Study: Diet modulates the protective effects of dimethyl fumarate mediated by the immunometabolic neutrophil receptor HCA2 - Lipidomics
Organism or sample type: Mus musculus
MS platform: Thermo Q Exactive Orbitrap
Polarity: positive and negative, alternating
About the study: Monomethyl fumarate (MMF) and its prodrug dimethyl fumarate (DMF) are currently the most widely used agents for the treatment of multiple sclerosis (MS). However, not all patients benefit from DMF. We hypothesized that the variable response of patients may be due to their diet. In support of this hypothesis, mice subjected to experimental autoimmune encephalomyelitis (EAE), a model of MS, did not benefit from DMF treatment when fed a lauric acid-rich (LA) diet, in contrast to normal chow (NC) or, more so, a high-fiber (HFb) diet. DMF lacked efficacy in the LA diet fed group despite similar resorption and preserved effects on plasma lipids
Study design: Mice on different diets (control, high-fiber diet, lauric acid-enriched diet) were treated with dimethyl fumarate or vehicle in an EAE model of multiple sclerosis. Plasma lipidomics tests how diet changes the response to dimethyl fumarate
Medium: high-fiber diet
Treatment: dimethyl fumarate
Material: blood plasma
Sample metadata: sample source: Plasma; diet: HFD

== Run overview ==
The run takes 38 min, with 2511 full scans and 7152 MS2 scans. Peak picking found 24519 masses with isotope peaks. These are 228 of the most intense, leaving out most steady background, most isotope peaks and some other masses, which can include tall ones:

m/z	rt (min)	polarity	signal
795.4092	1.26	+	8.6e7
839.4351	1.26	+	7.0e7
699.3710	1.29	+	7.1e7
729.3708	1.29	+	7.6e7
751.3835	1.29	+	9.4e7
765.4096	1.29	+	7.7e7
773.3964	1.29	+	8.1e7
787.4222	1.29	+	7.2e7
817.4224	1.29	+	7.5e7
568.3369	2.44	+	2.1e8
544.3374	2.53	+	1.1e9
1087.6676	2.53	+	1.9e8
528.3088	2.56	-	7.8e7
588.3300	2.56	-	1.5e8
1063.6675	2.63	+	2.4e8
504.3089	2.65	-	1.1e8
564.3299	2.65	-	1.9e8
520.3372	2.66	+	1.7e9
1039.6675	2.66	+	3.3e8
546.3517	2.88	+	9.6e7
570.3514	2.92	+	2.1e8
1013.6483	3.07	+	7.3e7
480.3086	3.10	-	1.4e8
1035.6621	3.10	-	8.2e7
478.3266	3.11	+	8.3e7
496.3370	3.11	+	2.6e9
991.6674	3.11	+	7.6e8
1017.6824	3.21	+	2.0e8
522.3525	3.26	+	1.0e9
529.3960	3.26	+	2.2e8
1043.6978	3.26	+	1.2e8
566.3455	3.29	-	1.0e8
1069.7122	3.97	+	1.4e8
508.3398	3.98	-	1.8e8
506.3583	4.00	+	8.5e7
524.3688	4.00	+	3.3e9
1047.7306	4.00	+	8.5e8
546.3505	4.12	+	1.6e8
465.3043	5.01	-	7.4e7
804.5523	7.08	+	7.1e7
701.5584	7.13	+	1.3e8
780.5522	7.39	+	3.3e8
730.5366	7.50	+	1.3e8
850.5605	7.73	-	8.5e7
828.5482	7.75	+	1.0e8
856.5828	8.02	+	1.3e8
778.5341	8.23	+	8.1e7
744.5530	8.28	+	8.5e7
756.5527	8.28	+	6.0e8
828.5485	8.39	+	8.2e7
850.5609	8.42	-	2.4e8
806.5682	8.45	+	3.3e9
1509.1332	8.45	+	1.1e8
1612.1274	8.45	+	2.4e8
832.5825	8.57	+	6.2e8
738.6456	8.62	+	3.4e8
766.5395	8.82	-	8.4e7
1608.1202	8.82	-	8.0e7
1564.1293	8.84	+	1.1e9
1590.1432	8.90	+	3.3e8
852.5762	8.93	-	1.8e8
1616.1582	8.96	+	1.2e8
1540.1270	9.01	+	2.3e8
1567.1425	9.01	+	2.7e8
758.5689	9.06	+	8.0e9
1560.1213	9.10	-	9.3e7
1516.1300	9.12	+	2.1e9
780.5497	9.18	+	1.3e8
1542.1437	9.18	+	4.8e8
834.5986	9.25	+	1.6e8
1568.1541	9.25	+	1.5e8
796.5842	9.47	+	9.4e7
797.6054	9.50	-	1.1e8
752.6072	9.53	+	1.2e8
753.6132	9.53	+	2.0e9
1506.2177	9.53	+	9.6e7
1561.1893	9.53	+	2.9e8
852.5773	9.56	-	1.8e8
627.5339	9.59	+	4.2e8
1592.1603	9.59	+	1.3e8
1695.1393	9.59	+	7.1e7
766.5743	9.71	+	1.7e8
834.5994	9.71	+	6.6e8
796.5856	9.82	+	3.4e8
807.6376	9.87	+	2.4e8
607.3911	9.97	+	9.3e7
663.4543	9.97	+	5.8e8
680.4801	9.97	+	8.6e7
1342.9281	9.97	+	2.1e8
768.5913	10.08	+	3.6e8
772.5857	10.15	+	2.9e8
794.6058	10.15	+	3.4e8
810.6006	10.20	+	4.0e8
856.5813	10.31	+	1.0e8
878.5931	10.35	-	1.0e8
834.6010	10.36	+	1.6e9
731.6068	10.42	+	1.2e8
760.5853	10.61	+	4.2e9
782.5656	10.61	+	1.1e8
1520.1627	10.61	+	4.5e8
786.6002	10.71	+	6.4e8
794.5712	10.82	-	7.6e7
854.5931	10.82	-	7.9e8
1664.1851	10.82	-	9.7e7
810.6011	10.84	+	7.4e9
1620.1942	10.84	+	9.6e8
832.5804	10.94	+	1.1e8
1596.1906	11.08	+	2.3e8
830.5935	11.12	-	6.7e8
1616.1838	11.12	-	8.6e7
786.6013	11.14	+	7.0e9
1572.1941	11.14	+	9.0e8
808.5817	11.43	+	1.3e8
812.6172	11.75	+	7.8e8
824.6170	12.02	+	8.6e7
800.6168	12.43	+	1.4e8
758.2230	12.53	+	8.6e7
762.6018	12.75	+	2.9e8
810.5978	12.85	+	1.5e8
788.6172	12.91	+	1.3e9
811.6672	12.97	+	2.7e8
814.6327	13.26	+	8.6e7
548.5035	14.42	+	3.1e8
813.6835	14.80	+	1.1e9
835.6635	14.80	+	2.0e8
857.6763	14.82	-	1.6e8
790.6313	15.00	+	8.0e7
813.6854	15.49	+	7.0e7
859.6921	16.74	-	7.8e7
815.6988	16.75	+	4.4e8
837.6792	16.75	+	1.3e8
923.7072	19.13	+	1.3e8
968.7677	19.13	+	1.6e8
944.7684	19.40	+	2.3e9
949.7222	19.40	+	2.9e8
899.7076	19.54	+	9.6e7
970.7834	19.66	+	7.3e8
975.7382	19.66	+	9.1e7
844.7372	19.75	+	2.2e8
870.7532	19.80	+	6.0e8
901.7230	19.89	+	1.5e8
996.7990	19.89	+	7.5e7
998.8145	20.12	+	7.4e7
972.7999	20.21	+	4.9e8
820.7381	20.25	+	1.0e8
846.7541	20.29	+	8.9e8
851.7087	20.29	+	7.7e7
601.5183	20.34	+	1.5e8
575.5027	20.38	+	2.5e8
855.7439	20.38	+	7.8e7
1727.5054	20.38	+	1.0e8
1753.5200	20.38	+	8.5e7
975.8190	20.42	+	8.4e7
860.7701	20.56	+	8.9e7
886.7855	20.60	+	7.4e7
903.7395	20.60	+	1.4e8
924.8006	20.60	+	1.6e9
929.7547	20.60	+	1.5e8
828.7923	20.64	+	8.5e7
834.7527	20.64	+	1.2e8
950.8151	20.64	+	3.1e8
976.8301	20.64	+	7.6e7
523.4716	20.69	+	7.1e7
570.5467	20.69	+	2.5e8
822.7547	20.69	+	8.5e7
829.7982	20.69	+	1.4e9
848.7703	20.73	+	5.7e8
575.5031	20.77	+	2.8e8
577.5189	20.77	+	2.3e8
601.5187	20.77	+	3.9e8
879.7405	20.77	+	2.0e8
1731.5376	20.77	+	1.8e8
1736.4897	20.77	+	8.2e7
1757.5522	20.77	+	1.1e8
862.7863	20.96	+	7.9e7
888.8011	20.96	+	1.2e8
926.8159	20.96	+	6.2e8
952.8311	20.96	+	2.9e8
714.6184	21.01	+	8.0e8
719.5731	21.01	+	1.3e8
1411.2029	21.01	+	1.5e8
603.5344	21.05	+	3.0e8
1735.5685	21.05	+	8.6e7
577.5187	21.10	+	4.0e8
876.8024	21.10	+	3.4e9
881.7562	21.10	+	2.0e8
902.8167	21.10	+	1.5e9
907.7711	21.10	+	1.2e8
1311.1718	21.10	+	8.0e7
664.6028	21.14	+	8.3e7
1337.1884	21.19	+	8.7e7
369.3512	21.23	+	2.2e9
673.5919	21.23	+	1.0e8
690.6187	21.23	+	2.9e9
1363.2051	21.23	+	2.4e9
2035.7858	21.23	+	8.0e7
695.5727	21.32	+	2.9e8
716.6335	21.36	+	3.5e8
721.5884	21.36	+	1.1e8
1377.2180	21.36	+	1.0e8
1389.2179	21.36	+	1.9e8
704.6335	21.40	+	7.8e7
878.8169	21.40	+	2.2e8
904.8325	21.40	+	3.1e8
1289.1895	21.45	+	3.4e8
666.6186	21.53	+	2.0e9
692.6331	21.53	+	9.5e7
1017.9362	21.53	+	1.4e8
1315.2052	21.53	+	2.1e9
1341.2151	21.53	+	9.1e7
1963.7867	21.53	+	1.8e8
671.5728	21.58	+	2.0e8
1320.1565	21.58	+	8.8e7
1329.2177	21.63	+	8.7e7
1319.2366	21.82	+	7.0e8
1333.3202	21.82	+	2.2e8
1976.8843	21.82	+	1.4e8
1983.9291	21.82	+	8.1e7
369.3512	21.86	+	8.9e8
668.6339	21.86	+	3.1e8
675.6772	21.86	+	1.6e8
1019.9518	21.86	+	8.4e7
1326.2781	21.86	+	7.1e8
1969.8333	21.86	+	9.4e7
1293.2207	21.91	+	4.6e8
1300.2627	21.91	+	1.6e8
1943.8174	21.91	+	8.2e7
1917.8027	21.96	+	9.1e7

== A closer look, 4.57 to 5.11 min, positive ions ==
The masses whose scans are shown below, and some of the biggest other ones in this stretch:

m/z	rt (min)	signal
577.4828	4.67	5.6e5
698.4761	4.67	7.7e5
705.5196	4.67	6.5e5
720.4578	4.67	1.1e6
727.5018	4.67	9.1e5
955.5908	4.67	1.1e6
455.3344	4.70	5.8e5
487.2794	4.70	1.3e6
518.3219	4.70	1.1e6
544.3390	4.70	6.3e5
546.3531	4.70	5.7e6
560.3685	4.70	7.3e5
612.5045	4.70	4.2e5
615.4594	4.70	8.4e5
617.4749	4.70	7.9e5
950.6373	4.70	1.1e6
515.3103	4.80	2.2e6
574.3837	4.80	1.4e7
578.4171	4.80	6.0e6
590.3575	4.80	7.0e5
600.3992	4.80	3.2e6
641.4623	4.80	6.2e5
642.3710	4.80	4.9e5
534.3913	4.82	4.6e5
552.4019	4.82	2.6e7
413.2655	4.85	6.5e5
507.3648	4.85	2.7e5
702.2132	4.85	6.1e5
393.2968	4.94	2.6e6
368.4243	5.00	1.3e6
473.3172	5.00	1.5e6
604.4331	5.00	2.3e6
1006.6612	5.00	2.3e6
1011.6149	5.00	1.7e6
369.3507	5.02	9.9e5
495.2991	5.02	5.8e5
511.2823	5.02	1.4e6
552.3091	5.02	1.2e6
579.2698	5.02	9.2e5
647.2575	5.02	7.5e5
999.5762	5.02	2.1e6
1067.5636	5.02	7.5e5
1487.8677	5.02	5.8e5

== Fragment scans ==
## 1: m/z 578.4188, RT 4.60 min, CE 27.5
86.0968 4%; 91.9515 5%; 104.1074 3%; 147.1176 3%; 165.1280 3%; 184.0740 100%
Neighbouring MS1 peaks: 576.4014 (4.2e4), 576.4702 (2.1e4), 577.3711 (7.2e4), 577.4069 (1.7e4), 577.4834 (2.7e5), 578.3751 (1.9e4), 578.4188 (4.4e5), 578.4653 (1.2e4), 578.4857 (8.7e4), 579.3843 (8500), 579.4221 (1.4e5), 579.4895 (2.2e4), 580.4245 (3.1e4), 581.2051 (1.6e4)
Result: Level 3: LPC 22:1 | C30H60NO7P | [M+H]+.

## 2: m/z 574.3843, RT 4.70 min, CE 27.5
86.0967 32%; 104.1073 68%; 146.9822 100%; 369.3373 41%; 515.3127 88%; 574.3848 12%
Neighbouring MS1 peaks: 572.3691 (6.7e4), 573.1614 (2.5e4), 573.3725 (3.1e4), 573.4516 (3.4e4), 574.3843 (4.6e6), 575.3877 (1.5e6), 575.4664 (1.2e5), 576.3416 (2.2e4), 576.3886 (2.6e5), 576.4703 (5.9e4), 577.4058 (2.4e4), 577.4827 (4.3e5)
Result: Probably PC O-20:0, C28H58NO7P, as [M+Na]+. This ion alone may not settle the call. Confidence 0.78.

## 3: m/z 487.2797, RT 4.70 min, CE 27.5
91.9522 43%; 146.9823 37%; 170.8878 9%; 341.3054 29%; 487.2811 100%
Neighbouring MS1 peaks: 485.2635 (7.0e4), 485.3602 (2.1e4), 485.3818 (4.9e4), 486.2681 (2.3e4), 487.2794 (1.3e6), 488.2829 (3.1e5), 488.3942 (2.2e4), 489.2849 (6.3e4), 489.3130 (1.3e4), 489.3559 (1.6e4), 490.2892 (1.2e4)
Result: Ion C23H45NaO7P+, likely [M+Na]+ of C23H45O7P; structure open. Confidence 0.84. Likely class: Glycerophospholipids. This scan alone may not settle the call.
Structure candidates for C23H45O7P [M+Na]+, most likely first: CCCCCCCCCCCCCCCCCC(=O)OCC(O)COP1(=O)OCCO1 (in silico) 0.15; not listed 0.85

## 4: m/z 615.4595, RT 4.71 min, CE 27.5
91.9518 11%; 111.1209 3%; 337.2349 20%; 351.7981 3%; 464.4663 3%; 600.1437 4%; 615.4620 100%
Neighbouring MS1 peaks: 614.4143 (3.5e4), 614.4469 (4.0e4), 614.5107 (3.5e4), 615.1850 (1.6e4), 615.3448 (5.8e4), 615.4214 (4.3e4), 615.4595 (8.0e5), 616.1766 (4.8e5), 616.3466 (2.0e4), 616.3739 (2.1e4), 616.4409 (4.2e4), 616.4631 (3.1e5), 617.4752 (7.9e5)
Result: Best ion formula, uncertain: C36H64NaO6+. This scan alone may not settle the call.

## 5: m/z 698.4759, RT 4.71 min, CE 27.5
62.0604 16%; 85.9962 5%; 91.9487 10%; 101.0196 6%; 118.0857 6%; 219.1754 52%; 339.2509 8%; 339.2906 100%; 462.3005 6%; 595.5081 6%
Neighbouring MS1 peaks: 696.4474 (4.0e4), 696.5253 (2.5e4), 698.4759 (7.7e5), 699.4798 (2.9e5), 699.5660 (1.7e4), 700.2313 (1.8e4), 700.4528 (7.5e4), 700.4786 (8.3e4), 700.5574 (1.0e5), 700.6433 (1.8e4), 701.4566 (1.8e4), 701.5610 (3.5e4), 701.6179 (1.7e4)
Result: Fragments with one fitting formula: 118.0857 C5H12NO2+, 62.0604 C2H8NO+.

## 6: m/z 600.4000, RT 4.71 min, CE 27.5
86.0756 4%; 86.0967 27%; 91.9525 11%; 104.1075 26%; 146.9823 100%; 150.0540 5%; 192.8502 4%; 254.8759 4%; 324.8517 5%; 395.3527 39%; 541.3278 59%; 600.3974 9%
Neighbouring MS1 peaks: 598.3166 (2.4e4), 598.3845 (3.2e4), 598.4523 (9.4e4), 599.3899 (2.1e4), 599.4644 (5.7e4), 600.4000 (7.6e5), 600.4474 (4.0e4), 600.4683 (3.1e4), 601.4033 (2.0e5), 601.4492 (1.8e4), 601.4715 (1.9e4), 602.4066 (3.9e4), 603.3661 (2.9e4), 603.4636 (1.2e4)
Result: Appears at about the same time as scan 1, and the two masses fit one molecule, C30H60NO7P, as [M+H]+ there and [M+Na]+ here. So this ion is probably C30H60NNaO7P+.

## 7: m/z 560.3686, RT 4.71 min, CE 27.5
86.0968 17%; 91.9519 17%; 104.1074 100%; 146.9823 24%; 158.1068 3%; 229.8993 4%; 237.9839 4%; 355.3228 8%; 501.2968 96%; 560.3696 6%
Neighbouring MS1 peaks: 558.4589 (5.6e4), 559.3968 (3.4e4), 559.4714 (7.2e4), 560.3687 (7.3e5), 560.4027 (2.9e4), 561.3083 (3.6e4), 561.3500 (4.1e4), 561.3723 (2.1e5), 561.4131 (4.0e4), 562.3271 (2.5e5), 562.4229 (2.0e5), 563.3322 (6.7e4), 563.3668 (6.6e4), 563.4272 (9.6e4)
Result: Probably LPC 19:0, C27H56NO7P, as [M+Na]+. Confidence 0.88.

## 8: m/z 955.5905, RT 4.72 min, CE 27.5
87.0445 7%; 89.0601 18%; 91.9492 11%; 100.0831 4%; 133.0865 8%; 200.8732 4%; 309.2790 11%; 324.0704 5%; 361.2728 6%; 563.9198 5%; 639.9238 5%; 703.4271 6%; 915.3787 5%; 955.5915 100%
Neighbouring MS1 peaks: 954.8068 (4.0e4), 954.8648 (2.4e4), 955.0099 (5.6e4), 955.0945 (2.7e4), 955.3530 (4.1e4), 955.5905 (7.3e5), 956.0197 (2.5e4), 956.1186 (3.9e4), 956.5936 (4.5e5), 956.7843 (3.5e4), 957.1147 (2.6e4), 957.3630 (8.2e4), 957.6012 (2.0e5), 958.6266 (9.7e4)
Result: Fragments with one fitting formula: 89.0601 C4H9O2+, 87.0445 C4H7O2+. Commonly read as 89.0601 (polyethylene glycol unit), though other structures fit.

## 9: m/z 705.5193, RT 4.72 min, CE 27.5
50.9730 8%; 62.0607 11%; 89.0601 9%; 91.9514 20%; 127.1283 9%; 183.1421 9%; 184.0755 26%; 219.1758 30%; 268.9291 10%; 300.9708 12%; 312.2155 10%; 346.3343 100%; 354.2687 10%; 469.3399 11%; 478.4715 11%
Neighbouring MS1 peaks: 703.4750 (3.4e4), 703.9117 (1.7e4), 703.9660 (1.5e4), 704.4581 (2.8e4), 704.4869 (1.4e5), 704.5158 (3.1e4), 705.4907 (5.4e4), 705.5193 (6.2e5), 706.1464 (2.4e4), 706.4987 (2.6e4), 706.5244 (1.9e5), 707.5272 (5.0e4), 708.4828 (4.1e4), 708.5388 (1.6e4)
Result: Fragments with one fitting formula: 89.0601 C4H9O2+, 62.0607 C2H8NO+.

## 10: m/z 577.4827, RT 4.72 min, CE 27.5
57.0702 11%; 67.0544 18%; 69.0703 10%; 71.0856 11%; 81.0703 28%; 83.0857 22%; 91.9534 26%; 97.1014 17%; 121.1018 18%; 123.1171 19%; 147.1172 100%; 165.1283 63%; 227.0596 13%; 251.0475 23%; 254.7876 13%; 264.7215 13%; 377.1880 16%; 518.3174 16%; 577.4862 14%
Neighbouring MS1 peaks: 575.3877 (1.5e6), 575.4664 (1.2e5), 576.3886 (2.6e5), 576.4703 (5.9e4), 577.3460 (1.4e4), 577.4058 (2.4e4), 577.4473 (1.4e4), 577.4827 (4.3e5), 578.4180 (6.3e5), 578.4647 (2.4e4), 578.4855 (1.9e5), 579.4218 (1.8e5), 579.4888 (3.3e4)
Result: Ranked ion formulas (unconfirmed): C37H61N4O+ 0.14. Fragments with one fitting formula: 147.1172 C11H15+, 123.1171 C9H15+, 121.1018 C9H13+, 83.0857 C6H11+, 81.0703 C6H9+.

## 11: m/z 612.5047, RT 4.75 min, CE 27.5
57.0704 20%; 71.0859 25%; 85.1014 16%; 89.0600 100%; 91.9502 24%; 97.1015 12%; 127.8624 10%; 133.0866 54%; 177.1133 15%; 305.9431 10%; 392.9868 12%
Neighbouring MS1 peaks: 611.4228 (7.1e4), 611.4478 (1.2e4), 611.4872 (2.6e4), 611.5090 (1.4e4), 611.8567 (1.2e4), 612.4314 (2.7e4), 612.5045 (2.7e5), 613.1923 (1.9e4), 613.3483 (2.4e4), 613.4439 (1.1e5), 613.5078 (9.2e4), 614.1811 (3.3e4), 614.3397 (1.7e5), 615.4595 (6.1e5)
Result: Tentatively CCCCCCCCCCCCCCCCOCCOCCOCCOCCOCCOCCOCCOCCO or a related isomer (C32H66O9, [M+NH4]+). Confidence 0.68. Likely class: Organooxygen compounds.

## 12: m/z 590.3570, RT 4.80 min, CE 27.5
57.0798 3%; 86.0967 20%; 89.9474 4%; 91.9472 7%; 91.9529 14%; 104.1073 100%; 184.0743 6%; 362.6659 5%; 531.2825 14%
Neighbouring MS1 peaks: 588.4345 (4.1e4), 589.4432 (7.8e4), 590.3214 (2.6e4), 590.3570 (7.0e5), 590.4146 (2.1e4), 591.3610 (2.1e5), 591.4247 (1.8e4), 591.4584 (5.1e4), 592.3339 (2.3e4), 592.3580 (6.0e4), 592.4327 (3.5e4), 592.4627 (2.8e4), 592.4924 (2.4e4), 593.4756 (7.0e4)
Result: Comes out with scan 2, and the two masses fit one molecule, C28H58NO7P, as [M+Na]+ there and [M+K]+ here. Tentatively the lipid PC O-20:0 (C28H58NO7P, [M+K]+). This ion alone may not settle the call. Confidence 0.68.

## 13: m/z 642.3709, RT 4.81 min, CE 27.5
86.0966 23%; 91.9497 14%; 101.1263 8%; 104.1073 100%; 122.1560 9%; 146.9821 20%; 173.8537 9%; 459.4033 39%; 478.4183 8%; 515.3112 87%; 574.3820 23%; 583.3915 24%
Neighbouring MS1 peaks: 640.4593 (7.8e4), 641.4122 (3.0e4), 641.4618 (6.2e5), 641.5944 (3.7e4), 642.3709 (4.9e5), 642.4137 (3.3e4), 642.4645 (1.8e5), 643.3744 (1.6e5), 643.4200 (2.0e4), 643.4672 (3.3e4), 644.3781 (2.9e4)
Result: Fragments with one fitting formula: 104.1073 C5H14NO+, 86.0966 C5H12N+. Commonly read as 104.1073 (choline), 86.0966 (leucine or isoleucine immonium), though other structures fit.

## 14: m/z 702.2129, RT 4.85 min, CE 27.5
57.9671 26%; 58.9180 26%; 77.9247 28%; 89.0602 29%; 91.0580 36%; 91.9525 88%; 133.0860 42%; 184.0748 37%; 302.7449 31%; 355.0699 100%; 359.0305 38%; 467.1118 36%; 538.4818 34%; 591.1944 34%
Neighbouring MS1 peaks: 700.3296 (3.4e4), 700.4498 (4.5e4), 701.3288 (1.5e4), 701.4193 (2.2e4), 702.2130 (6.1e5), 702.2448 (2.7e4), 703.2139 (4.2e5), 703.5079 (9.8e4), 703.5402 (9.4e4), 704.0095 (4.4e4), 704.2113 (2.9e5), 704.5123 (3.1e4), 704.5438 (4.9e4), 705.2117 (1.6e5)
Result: Reads as siloxane background ion. This scan alone may not settle the call. Confidence 0.93.

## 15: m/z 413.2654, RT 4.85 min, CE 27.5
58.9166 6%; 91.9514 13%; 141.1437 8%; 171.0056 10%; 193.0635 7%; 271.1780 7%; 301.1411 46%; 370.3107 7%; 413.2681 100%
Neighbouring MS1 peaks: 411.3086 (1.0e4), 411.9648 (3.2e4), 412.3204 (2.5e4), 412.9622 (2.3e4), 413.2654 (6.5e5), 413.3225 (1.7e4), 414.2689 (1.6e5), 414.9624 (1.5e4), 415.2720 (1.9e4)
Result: Tentatively Dioctyl Phthalate, CCCCCCCCOC(=O)c1ccccc1C(=O)OCCCCCCCC or a related isomer (C24H38O4, [M+Na]+). Confidence 0.66. Likely class: Benzene and substituted derivatives.
Structure candidates for C24H38O4 [M+Na]+, most likely first: Dioctyl Phthalate, CCCCCCCCOC(=O)c1ccccc1C(=O)OCCCCCCCC 0.49; Diisooctyl phthalate, CC(C)CCCCCOC(=O)c1ccccc1C(=O)OCCCCCC(C)C 0.05; not listed 0.46

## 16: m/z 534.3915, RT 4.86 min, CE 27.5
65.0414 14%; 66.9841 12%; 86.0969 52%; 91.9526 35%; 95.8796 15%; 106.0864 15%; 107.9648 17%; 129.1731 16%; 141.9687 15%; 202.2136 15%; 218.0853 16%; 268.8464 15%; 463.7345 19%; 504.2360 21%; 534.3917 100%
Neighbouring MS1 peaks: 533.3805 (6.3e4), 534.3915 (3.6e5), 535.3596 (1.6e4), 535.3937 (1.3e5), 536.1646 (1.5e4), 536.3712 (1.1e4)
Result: Ion formula C28H57NO6P+; adduct and structure open. This ion alone may not settle the call.

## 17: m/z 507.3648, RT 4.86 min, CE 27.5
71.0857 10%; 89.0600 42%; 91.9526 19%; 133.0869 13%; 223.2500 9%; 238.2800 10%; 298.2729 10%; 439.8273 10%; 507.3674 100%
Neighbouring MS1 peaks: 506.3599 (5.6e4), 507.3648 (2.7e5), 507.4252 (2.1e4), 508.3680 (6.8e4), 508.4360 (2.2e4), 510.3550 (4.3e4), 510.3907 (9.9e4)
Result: Fragments with one fitting formula: 89.0600 C4H9O2+, 71.0857 C5H11+. Commonly read as 89.0600 (polyethylene glycol unit), though other structures fit.

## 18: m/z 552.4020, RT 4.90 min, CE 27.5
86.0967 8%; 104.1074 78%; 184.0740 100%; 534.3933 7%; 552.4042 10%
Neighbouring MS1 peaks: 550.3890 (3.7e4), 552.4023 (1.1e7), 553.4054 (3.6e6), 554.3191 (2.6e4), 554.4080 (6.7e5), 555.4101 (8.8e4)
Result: Elutes with scan 2, and together they fit one molecule, C28H58NO7P, as [M+Na]+ there and [M+H]+ here. Fragments are those of a lysophosphatidylcholine. Mass fits LPC 20:0, C28H58NO7P, as [M+H]+.

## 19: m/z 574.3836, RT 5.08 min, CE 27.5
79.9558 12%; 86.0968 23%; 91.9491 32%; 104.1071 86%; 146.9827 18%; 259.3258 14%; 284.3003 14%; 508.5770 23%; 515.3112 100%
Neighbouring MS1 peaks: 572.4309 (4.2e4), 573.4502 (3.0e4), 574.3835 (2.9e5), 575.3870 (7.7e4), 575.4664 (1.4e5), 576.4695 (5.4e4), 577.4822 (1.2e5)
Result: Ion C28H58NNaO7P+, likely [M+Na]+ of C28H58NO7P; structure open. Confidence 0.87. Likely class: Glycerophospholipids.
Structure candidates for C28H58NO7P [M+Na]+, most likely first: CC(C)CCCCCCCCCCCCCC(C)CC(=O)OCC(O)COP(=O)([O-])OCC[N+](C)(C)C 0.15; not listed 0.85

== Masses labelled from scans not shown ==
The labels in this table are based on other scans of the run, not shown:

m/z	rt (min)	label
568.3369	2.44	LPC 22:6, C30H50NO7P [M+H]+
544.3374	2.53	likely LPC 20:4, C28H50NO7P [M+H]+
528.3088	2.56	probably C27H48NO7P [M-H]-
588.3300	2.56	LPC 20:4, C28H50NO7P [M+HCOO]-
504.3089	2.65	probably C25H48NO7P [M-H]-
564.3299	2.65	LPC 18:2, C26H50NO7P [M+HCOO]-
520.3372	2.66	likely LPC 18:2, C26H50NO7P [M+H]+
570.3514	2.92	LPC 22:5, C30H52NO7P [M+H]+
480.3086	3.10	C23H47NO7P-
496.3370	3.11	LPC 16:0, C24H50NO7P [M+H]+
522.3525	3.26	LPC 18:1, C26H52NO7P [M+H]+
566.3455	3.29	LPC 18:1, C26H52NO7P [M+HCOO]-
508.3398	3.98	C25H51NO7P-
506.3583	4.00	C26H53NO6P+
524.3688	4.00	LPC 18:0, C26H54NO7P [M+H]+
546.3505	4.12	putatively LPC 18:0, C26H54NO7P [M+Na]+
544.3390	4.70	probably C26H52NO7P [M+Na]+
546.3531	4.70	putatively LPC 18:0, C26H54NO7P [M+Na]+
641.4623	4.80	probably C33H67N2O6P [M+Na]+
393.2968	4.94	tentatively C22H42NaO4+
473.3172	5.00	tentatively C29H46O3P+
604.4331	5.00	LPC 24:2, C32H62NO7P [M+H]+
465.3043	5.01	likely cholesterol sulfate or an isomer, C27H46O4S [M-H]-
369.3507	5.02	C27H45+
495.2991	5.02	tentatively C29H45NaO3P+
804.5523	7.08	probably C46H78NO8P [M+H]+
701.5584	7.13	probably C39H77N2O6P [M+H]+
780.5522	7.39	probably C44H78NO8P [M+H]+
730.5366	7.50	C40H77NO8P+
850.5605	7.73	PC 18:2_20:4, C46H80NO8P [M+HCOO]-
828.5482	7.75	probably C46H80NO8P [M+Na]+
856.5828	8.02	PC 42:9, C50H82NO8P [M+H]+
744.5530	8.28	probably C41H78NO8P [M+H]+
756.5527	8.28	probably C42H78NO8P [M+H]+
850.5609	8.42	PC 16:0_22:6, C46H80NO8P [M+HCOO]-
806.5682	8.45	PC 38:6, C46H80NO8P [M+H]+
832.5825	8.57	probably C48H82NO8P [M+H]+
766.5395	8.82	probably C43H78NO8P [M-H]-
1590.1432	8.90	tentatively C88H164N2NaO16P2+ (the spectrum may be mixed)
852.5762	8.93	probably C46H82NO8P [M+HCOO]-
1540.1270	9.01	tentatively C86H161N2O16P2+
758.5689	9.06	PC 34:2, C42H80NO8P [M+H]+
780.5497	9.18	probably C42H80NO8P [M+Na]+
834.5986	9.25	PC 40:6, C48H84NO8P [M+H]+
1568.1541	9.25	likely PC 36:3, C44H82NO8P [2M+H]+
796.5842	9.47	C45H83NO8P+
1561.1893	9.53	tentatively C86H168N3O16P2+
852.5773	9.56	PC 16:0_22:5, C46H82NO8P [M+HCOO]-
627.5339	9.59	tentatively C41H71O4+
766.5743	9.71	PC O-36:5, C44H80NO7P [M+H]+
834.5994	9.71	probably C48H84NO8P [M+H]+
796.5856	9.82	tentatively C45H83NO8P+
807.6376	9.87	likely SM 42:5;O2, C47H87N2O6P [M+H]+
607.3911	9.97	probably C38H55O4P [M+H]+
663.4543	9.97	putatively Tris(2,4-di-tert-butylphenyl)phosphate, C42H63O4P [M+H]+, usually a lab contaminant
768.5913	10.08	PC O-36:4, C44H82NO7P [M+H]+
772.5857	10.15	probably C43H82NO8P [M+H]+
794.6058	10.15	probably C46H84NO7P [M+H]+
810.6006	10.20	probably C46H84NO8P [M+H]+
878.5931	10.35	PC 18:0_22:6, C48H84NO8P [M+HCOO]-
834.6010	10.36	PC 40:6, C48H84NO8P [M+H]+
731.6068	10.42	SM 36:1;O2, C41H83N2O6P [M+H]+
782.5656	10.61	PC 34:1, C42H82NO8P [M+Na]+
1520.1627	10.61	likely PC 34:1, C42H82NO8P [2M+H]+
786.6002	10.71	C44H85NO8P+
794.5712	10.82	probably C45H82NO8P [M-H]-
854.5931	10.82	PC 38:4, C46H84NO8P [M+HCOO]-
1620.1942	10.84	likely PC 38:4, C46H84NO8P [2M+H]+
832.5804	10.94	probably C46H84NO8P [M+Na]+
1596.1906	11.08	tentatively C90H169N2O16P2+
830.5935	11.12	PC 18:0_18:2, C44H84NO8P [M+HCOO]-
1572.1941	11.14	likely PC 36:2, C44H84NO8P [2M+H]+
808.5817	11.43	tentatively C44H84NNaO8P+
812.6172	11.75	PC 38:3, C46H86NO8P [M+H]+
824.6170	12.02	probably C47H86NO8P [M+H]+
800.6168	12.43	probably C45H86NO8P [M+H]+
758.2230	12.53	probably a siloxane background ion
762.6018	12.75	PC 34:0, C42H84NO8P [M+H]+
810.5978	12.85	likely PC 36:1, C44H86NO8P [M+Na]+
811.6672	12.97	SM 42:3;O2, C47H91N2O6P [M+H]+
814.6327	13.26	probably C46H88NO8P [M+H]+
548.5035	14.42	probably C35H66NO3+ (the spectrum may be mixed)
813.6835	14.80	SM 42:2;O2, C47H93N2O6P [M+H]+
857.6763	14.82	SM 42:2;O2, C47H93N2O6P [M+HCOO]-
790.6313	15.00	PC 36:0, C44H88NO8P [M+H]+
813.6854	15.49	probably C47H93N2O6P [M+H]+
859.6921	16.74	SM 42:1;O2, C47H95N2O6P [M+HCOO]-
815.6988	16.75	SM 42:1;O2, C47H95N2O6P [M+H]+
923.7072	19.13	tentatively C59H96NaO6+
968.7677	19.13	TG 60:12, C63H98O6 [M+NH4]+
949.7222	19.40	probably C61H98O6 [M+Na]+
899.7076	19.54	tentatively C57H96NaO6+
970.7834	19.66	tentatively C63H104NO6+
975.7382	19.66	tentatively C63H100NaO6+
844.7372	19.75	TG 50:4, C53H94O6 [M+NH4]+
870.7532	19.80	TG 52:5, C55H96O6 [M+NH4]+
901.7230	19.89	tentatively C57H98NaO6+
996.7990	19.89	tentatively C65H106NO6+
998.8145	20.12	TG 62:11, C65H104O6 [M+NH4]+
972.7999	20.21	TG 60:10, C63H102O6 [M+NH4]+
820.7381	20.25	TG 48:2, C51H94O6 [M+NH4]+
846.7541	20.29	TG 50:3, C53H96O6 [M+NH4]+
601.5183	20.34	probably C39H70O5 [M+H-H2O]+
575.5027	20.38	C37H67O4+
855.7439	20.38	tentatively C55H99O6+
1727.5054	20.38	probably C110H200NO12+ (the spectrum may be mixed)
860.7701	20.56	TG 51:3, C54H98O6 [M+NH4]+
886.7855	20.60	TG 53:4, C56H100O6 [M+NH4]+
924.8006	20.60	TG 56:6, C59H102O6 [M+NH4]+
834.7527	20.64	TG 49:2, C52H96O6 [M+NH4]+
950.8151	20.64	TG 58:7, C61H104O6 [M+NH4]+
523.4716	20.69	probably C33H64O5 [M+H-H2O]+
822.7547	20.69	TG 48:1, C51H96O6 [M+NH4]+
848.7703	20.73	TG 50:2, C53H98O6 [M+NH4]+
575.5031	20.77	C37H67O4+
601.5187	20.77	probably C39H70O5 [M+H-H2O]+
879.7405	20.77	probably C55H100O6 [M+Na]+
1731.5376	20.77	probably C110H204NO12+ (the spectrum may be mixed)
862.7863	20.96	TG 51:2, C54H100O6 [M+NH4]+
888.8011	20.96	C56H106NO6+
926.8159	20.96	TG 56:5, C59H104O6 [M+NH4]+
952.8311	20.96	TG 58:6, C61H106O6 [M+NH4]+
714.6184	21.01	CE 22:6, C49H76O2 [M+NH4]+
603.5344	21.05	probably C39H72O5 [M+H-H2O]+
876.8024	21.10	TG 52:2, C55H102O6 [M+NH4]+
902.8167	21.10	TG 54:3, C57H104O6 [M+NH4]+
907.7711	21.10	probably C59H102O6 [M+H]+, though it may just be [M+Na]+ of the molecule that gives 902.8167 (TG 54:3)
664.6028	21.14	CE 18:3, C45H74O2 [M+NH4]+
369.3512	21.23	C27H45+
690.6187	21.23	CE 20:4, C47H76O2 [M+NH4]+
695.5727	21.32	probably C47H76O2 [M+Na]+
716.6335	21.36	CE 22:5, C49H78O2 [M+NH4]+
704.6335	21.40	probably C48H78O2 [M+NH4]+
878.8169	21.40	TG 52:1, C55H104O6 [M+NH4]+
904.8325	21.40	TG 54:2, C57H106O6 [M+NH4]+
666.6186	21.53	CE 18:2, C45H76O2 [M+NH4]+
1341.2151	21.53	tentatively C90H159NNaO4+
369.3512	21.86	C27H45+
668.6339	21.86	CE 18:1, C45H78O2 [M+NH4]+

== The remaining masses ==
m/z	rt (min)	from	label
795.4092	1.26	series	likely an ethoxylated polymer, in a series 44.026 Da apart in neutral mass
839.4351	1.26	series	likely an ethoxylated polymer, in a series 44.026 Da apart in neutral mass
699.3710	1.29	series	likely an ethoxylated polymer, in a series 44.026 Da apart in neutral mass
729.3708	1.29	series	likely an ethoxylated polymer, in a series 44.026 Da apart in neutral mass
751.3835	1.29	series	likely an ethoxylated polymer, in a series 44.026 Da apart in neutral mass
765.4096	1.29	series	likely an ethoxylated polymer, in a series 44.026 Da apart in neutral mass
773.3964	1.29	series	likely an ethoxylated polymer, in a series 44.026 Da apart in neutral mass
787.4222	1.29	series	likely an ethoxylated polymer, in a series 44.026 Da apart in neutral mass
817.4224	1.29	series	likely an ethoxylated polymer, in a series 44.026 Da apart in neutral mass
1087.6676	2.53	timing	probably [2M+H]+ of the molecule that gives 544.3374 (likely LPC 20:4)
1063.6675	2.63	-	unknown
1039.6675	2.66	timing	probably [2M+H]+ of the molecule that gives 520.3372 (likely LPC 18:2)
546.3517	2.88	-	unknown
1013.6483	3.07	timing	probably [2M+Na]+ of the molecule that gives 496.3370 (LPC 16:0)
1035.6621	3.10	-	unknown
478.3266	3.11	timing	probably [M+H-H2O]+ of the molecule that gives 496.3370 (LPC 16:0)
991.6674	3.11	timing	probably [2M+H]+ of the molecule that gives 496.3370 (LPC 16:0)
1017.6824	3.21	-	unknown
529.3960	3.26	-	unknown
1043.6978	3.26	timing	probably [2M+H]+ of the molecule that gives 522.3525 (LPC 18:1)
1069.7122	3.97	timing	probably [2M+Na]+ of the molecule that gives 524.3688 (LPC 18:0)
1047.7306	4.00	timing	probably [2M+H]+ of the molecule that gives 524.3688 (LPC 18:0)
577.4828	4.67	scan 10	unknown
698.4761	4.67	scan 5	unknown
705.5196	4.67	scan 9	unknown
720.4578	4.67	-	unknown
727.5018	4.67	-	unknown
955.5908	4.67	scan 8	unknown
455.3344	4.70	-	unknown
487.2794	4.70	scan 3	probably C23H45O7P [M+Na]+
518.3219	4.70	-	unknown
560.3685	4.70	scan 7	likely LPC 19:0, C27H56NO7P [M+Na]+
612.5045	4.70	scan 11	tentatively CCCCCCCCCCCCCCCCOCCOCCOCCOCCOCCOCCOCCOCCO or an isomer, C32H66O9 [M+NH4]+, usually a lab contaminant
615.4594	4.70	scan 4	tentatively C36H64NaO6+
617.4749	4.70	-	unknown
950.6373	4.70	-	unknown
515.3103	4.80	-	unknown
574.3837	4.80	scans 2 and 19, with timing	probably [M+Na]+ of the molecule that gives 552.4019 (LPC 20:0)
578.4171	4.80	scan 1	LPC 22:1, C30H60NO7P [M+H]+
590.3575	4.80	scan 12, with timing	probably [M+K]+ of the molecule that gives 552.4019 (LPC 20:0)
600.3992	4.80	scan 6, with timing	probably [M+Na]+ of the molecule that gives 578.4171 (LPC 22:1)
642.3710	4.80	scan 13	unknown
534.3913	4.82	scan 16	probably C28H57NO6P+
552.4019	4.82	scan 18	LPC 20:0, C28H58NO7P [M+H]+
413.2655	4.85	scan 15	tentatively Dioctyl Phthalate or an isomer, C24H38O4 [M+Na]+, usually a lab contaminant
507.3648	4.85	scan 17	unknown
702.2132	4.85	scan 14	probably a siloxane background ion
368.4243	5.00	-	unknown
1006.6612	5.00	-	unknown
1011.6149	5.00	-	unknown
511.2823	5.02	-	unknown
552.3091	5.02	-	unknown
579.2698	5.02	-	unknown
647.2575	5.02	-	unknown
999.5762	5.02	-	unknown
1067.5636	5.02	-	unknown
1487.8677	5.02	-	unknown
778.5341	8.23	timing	probably [M+Na]+ of the molecule that gives 756.5527 (C42H78NO8P)
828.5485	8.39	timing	probably [M+Na]+ of the molecule that gives 806.5682 (PC 38:6)
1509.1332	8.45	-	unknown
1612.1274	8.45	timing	probably [2M+H]+ of the molecule that gives 806.5682 (PC 38:6)
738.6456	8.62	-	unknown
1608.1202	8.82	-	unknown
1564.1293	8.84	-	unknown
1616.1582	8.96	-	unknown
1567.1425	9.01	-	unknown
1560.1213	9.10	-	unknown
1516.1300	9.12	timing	probably [2M+H]+ of the molecule that gives 758.5689 (PC 34:2)
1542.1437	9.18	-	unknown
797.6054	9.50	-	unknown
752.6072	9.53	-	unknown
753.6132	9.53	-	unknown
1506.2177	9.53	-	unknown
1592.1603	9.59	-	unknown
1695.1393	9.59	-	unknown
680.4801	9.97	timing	probably [M+NH4]+ of the molecule that gives 663.4543 (putatively Tris(2,4-di-tert-butylphenyl)phosphate), usually a lab contaminant
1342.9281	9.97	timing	probably [2M+NH4]+ of the molecule that gives 663.4543 (putatively Tris(2,4-di-tert-butylphenyl)phosphate), usually a lab contaminant
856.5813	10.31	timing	probably [M+Na]+ of the molecule that gives 834.6010 (PC 40:6)
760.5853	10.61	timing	probably [M+H]+ of the molecule that gives 782.5656 (PC 34:1)
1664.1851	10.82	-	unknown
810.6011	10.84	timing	probably [M+H]+ of the molecule that gives 1620.1942 (likely PC 38:4)
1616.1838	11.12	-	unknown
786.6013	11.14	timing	probably [M+H]+ of the molecule that gives 1572.1941 (likely PC 36:2)
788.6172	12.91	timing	probably [M+H]+ of the molecule that gives 810.5978 (likely PC 36:1)
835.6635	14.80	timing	probably [M+Na]+ of the molecule that gives 813.6835 (SM 42:2;O2)
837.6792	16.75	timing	probably [M+Na]+ of the molecule that gives 815.6988 (SM 42:1;O2)
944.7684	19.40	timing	probably [M+NH4]+ of the molecule that gives 949.7222 (C61H98O6)
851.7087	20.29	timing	probably [M+Na]+ of the molecule that gives 846.7541 (TG 50:3)
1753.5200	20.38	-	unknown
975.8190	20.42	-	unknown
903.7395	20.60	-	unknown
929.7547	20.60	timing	probably [M+Na]+ of the molecule that gives 924.8006 (TG 56:6)
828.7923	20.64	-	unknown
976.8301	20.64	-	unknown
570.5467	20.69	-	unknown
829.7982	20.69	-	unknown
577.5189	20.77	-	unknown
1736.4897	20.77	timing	probably [2M+Na]+ of the molecule that gives 879.7405 (C55H100O6)
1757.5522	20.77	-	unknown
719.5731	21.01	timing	probably [M+Na]+ of the molecule that gives 714.6184 (CE 22:6)
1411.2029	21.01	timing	probably [2M+NH4]+ of the molecule that gives 714.6184 (CE 22:6)
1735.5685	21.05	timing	probably [2M+NH4]+ of the molecule that gives 876.8024 (TG 52:2)
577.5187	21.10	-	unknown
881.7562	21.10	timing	probably [M+Na]+ of the molecule that gives 876.8024 (TG 52:2)
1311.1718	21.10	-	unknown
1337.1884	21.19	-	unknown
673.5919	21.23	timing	probably [M+H]+ of the molecule that gives 690.6187 (CE 20:4)
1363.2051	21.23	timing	probably [2M+NH4]+ of the molecule that gives 690.6187 (CE 20:4)
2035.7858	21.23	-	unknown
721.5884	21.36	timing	probably [M+Na]+ of the molecule that gives 716.6335 (CE 22:5)
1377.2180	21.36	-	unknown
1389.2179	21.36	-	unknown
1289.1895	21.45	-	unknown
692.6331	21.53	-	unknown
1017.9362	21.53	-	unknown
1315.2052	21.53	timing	probably [2M+NH4]+ of the molecule that gives 666.6186 (CE 18:2)
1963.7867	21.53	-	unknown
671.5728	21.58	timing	probably [M+Na]+ of the molecule that gives 666.6186 (CE 18:2)
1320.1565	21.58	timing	probably [2M+Na]+ of the molecule that gives 666.6186 (CE 18:2)
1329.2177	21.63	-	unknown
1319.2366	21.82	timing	probably [2M+NH4]+ of the molecule that gives 668.6339 (CE 18:1)
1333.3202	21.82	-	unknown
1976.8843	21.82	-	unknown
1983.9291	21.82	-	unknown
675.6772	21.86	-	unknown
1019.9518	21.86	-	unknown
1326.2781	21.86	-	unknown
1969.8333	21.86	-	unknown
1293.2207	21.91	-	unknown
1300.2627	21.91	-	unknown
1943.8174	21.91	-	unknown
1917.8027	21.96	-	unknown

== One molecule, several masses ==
- At 2.53 min, 2 masses probably come from one molecule, likely LPC 20:4 (C28H50NO7P): 544.3374 [M+H]+ and 1087.6676 [2M+H]+.
- At 2.66 min, 2 masses probably come from one molecule, likely LPC 18:2 (C26H50NO7P): 520.3372 [M+H]+ and 1039.6675 [2M+H]+.
- At 3.11 min, 4 masses probably come from one molecule, LPC 16:0 (C24H50NO7P): 496.3370 [M+H]+, 478.3266 [M+H-H2O]+, 991.6674 [2M+H]+ and 1013.6483 [2M+Na]+.
- At 3.26 min, 2 masses probably come from one molecule, LPC 18:1 (C26H52NO7P): 522.3525 [M+H]+ and 1043.6978 [2M+H]+.
- At 4.00 min, 3 masses probably come from one molecule, LPC 18:0 (C26H54NO7P): 524.3688 [M+H]+, 1047.7306 [2M+H]+ and 1069.7122 [2M+Na]+.
- At 4.80 min, 2 masses probably come from one molecule, LPC 22:1 (C30H60NO7P): 578.4171 [M+H]+ and 600.3992 [M+Na]+.
- At 4.82 min, 3 masses probably come from one molecule, LPC 20:0 (C28H58NO7P): 552.4019 [M+H]+, 574.3837 [M+Na]+ and 590.3575 [M+K]+.
- At 8.28 min, 2 masses probably come from one molecule, C42H78NO8P: 756.5527 [M+H]+ and 778.5341 [M+Na]+.
- At 8.45 min, 3 masses probably come from one molecule, PC 38:6 (C46H80NO8P): 806.5682 [M+H]+, 828.5485 [M+Na]+ and 1612.1274 [2M+H]+.
- At 9.06 min, 2 masses probably come from one molecule, PC 34:2 (C42H80NO8P): 758.5689 [M+H]+ and 1516.1300 [2M+H]+.
- At 9.97 min, 3 masses probably come from one molecule, putatively Tris(2,4-di-tert-butylphenyl)phosphate (C42H63O4P), usually a lab contaminant: 663.4543 [M+H]+, 680.4801 [M+NH4]+ and 1342.9281 [2M+NH4]+.
- At 10.36 min, 2 masses probably come from one molecule, PC 40:6 (C48H84NO8P): 834.6010 [M+H]+ and 856.5813 [M+Na]+.
- At 10.61 min, 2 masses probably come from one molecule, PC 34:1 (C42H82NO8P): 782.5656 [M+Na]+ and 760.5853 [M+H]+.
- At 10.84 min, 2 masses probably come from one molecule, likely PC 38:4 (C46H84NO8P): 1620.1942 [2M+H]+ and 810.6011 [M+H]+.
- At 11.14 min, 2 masses probably come from one molecule, likely PC 36:2 (C44H84NO8P): 1572.1941 [2M+H]+ and 786.6013 [M+H]+.
- At 12.85 min, 2 masses probably come from one molecule, likely PC 36:1 (C44H86NO8P): 810.5978 [M+Na]+ and 788.6172 [M+H]+.
- At 14.80 min, 2 masses probably come from one molecule, SM 42:2;O2 (C47H93N2O6P): 813.6835 [M+H]+ and 835.6635 [M+Na]+.
- At 16.75 min, 2 masses probably come from one molecule, SM 42:1;O2 (C47H95N2O6P): 815.6988 [M+H]+ and 837.6792 [M+Na]+.
- At 19.40 min, 2 masses probably come from one molecule, C61H98O6: 949.7222 [M+Na]+ and 944.7684 [M+NH4]+.
- At 20.29 min, 2 masses probably come from one molecule, TG 50:3 (C53H96O6): 846.7541 [M+NH4]+ and 851.7087 [M+Na]+.
- At 20.60 min, 2 masses probably come from one molecule, TG 56:6 (C59H102O6): 924.8006 [M+NH4]+ and 929.7547 [M+Na]+.
- At 20.77 min, 2 masses probably come from one molecule, C55H100O6: 879.7405 [M+Na]+ and 1736.4897 [2M+Na]+.
- At 21.01 min, 3 masses probably come from one molecule, CE 22:6 (C49H76O2): 714.6184 [M+NH4]+, 719.5731 [M+Na]+ and 1411.2029 [2M+NH4]+.
- At 21.10 min, 3 masses probably come from one molecule, TG 52:2 (C55H102O6): 876.8024 [M+NH4]+, 881.7562 [M+Na]+ and 1735.5685 [2M+NH4]+.
- At 21.23 min, 3 masses probably come from one molecule, CE 20:4 (C47H76O2): 690.6187 [M+NH4]+, 673.5919 [M+H]+ and 1363.2051 [2M+NH4]+.
- At 21.36 min, 2 masses probably come from one molecule, CE 22:5 (C49H78O2): 716.6335 [M+NH4]+ and 721.5884 [M+Na]+.
- At 21.53 min, 4 masses probably come from one molecule, CE 18:2 (C45H76O2): 666.6186 [M+NH4]+, 671.5728 [M+Na]+, 1320.1565 [2M+Na]+ and 1315.2052 [2M+NH4]+.
- At 21.86 min, 2 masses probably come from one molecule, CE 18:1 (C45H78O2): 668.6339 [M+NH4]+ and 1319.2366 [2M+NH4]+.